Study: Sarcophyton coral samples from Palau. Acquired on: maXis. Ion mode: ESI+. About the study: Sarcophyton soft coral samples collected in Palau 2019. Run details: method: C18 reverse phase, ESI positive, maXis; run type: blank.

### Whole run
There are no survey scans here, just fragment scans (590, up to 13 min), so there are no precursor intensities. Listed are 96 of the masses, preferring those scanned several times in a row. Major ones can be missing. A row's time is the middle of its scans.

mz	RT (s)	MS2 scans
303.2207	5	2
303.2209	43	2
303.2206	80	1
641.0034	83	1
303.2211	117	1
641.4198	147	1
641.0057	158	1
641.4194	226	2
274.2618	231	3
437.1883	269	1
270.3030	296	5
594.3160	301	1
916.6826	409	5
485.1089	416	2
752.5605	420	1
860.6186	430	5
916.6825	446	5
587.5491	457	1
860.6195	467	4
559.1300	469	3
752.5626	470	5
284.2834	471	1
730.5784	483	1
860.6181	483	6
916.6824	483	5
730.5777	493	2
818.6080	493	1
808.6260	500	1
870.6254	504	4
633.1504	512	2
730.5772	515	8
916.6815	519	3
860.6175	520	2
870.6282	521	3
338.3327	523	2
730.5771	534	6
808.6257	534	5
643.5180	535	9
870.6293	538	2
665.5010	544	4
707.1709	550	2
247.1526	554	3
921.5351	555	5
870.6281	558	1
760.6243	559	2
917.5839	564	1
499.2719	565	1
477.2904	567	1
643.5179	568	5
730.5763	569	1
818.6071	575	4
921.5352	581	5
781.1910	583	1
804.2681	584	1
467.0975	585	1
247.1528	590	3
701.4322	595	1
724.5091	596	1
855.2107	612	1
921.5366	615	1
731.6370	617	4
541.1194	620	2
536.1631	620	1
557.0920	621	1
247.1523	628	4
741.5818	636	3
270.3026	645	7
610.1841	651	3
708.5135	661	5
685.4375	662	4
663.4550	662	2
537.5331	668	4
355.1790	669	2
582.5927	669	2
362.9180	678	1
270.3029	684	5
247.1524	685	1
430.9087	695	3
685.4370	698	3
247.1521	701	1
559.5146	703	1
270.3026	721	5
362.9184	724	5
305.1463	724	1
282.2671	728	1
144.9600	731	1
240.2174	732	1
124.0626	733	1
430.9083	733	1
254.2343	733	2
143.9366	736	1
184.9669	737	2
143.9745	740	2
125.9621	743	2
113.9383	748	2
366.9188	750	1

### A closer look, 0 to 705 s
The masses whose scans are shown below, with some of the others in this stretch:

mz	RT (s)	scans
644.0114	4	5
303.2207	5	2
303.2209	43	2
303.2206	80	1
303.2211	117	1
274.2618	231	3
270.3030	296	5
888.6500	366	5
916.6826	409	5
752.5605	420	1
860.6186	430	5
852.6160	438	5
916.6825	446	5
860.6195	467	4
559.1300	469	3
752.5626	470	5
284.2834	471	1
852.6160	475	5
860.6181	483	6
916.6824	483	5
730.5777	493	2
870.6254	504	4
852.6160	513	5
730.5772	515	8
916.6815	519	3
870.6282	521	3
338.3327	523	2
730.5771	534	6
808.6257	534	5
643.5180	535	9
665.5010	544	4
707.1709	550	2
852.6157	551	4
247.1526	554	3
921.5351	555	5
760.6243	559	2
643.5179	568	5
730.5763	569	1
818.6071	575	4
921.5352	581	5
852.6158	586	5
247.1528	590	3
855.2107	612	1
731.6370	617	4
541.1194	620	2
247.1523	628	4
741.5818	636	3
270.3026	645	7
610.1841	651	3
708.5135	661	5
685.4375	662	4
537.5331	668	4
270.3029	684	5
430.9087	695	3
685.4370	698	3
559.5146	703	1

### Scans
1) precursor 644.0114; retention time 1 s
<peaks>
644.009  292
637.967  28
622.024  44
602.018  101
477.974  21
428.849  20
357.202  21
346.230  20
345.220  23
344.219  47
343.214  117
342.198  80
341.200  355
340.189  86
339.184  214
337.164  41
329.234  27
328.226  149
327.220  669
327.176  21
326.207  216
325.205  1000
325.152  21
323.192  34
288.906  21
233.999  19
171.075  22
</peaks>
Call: Likely inorganic or metal-containing ion. This scan alone may not settle the call. Estimated probability 0.78.

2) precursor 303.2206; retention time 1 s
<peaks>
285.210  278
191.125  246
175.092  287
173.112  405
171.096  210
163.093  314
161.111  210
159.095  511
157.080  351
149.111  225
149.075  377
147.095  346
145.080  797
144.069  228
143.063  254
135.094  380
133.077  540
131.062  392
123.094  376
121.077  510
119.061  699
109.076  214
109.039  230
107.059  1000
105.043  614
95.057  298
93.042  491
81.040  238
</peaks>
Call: Losses from the precursor: H2O to 285.210. No confident formula. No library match.

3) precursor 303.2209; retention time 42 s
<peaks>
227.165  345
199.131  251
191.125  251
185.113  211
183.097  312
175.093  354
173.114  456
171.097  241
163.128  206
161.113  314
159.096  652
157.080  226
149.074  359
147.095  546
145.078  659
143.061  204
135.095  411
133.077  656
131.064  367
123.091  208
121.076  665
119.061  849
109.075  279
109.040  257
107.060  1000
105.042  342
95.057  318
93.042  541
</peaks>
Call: No confident formula. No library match.

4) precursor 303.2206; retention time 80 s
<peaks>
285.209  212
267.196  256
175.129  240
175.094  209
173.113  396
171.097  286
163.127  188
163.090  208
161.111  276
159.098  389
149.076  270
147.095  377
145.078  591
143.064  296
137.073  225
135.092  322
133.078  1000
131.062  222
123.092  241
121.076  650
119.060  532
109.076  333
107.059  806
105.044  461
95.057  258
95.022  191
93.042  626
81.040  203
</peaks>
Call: Losses from the precursor: H2O to 285.209. No confident formula. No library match.

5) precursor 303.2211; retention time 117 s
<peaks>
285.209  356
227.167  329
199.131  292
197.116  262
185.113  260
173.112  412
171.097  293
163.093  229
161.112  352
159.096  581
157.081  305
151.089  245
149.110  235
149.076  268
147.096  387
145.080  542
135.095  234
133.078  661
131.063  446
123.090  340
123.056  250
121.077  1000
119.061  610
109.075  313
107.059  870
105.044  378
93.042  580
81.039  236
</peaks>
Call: Losses from the precursor: H2O to 285.209. No confident formula. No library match.

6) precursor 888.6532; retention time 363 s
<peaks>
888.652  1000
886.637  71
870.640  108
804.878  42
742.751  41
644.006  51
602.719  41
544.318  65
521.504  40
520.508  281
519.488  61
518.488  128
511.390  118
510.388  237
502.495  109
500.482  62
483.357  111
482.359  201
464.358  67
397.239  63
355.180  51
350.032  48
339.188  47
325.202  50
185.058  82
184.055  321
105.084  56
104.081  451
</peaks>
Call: Losses from the precursor: H2O to 870.640. Fragments with one fitting formula: 104.081 C3H10N3O+. No confident formula. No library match.

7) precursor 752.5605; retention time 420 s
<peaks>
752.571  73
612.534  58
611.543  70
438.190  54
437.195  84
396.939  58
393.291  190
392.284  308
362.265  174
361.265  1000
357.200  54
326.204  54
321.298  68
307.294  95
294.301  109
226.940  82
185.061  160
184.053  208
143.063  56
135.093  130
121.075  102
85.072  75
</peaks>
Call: Likely the lipid PE O-38:5 (C43H78NO7P, [M+H]+). Estimated probability 0.71.

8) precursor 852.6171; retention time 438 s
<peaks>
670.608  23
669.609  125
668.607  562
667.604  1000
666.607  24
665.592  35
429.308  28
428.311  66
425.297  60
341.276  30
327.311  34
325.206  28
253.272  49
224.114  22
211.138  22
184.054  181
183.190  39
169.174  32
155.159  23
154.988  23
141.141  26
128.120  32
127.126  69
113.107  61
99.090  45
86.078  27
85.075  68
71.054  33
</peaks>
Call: Best ion formula, uncertain: C48H87NO9P+. Estimated probability 0.52.

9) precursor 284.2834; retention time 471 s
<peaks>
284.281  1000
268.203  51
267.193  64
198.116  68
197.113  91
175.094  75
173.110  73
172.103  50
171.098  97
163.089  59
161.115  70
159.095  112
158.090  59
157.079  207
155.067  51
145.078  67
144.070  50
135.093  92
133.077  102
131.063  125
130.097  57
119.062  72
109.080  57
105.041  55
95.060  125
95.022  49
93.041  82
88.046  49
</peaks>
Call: No confident formula. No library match.

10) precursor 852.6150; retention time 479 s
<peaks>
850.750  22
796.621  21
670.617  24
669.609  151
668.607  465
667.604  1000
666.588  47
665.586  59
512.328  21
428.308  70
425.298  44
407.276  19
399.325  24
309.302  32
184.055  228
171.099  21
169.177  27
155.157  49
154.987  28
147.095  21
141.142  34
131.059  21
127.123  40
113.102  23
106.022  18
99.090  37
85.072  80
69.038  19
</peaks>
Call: Best ion formula, uncertain: C48H87NO9P+. Estimated probability 0.52.

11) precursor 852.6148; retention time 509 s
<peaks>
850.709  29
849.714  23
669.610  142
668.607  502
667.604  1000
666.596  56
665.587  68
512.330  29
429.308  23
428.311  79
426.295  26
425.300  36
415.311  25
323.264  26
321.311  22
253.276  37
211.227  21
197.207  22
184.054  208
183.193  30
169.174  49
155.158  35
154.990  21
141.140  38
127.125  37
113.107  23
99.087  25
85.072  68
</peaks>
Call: Fragment formulas: 667.604 C45H79O3+, 666.596 C41H81NO3P+. Best ion formula, uncertain: C48H87NO9P+. Estimated probability 0.52.

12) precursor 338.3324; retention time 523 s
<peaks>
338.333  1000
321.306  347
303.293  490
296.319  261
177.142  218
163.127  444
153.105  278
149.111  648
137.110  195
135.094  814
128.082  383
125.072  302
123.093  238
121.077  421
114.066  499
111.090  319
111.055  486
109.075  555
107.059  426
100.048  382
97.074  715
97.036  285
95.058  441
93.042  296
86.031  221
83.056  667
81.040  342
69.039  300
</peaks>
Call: Losses from the precursor: NH3 to 321.306. Fragments with one fitting formula: 128.082 C5H10N3O+, 114.066 C4H8N3O+. No confident formula. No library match.

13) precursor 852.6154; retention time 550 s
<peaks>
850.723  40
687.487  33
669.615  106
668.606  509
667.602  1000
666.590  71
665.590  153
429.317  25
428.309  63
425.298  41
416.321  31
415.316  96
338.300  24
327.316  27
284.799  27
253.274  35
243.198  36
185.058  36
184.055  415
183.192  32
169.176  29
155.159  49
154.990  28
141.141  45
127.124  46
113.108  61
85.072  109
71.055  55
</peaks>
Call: Best ion formula, uncertain: C48H87NO9P+.

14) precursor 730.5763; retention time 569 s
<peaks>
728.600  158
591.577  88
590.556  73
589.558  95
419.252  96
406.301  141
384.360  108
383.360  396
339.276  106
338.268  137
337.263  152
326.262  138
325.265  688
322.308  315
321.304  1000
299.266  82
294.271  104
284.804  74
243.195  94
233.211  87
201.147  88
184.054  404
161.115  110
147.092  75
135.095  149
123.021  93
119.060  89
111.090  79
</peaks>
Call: Fragments with one fitting formula: 147.092 C9H11N2+, 119.060 C7H7N2+. No confident formula. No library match.

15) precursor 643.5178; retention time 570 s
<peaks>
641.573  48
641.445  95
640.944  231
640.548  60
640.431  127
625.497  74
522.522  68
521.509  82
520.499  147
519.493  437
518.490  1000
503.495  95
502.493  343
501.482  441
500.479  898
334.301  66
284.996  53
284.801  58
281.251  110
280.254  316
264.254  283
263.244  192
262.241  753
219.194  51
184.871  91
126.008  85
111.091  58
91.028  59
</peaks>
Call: Best ion formula, uncertain: C36H72N2O5P+. This ion alone may not settle the call.

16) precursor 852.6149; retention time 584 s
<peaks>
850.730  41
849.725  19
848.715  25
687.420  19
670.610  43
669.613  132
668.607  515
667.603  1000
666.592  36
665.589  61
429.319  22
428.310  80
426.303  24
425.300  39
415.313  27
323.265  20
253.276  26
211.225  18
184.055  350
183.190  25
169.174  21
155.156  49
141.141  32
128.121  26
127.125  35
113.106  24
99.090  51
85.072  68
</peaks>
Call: Assigned ions: 667.603 C45H79O3+, 665.589 C45H77O3+. Best ion formula, uncertain: C48H87NO9P+. Estimated probability 0.52.

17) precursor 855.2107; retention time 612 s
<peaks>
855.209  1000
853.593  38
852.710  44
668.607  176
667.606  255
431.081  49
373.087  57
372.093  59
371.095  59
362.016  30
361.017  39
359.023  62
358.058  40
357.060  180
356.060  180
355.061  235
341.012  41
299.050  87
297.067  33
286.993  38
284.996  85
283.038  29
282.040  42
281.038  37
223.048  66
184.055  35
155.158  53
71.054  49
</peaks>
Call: Best ion formula, uncertain: C42H40NaO18+. This scan alone may not settle the call. Estimated probability 0.85.

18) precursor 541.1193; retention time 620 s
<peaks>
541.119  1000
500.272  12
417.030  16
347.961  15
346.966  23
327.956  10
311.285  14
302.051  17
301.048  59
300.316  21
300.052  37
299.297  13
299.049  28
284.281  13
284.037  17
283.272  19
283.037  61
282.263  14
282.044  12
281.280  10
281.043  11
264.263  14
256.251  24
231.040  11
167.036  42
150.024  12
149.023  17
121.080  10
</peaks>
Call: Ranked ion formulas (unconfirmed): C17H26N4O14P+, score 0.13. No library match.

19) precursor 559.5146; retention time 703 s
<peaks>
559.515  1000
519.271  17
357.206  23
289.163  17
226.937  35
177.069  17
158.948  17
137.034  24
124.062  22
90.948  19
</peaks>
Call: Likely inorganic or metal-containing ion. This scan alone may not settle the call. Estimated probability 0.78.

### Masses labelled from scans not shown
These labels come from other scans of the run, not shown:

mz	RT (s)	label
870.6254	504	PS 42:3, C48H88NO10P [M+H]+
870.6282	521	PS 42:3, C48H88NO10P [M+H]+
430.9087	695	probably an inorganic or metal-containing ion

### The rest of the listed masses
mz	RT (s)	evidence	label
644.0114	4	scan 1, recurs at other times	probably an inorganic or metal-containing ion (perhaps background, or a peak's tail)
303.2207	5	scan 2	not assigned
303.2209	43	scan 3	not assigned
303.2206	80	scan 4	not assigned
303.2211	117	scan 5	not assigned
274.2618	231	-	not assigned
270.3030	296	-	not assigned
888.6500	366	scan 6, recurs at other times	not assigned (perhaps background, or a peak's tail)
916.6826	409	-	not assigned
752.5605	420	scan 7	likely PE O-38:5, C43H78NO7P [M+H]+
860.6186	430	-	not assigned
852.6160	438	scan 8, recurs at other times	tentatively C48H87NO9P+ (perhaps background, or a peak's tail)
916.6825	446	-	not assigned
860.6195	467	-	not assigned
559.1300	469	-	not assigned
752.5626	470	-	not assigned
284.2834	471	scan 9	not assigned
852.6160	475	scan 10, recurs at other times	tentatively C48H87NO9P+ (perhaps background, or a peak's tail)
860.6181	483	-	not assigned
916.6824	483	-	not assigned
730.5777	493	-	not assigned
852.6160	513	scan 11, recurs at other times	tentatively C48H87NO9P+ (perhaps background, or a peak's tail)
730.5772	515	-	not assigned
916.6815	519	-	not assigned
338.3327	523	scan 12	not assigned
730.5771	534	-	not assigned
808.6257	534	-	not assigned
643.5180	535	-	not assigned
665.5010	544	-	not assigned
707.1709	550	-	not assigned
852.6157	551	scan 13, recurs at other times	tentatively C48H87NO9P+ (perhaps background, or a peak's tail)
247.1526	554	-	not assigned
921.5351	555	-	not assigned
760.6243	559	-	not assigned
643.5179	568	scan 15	tentatively C36H72N2O5P+
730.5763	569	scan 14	not assigned
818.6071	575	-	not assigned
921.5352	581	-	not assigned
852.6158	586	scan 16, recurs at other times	tentatively C48H87NO9P+ (perhaps background, or a peak's tail)
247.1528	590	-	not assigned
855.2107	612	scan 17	tentatively C42H40NaO18+
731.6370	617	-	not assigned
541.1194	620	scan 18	not assigned
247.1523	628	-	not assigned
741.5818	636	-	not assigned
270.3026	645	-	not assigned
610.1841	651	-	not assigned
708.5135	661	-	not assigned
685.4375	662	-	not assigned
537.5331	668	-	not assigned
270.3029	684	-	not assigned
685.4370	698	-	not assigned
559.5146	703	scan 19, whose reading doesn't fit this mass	not assigned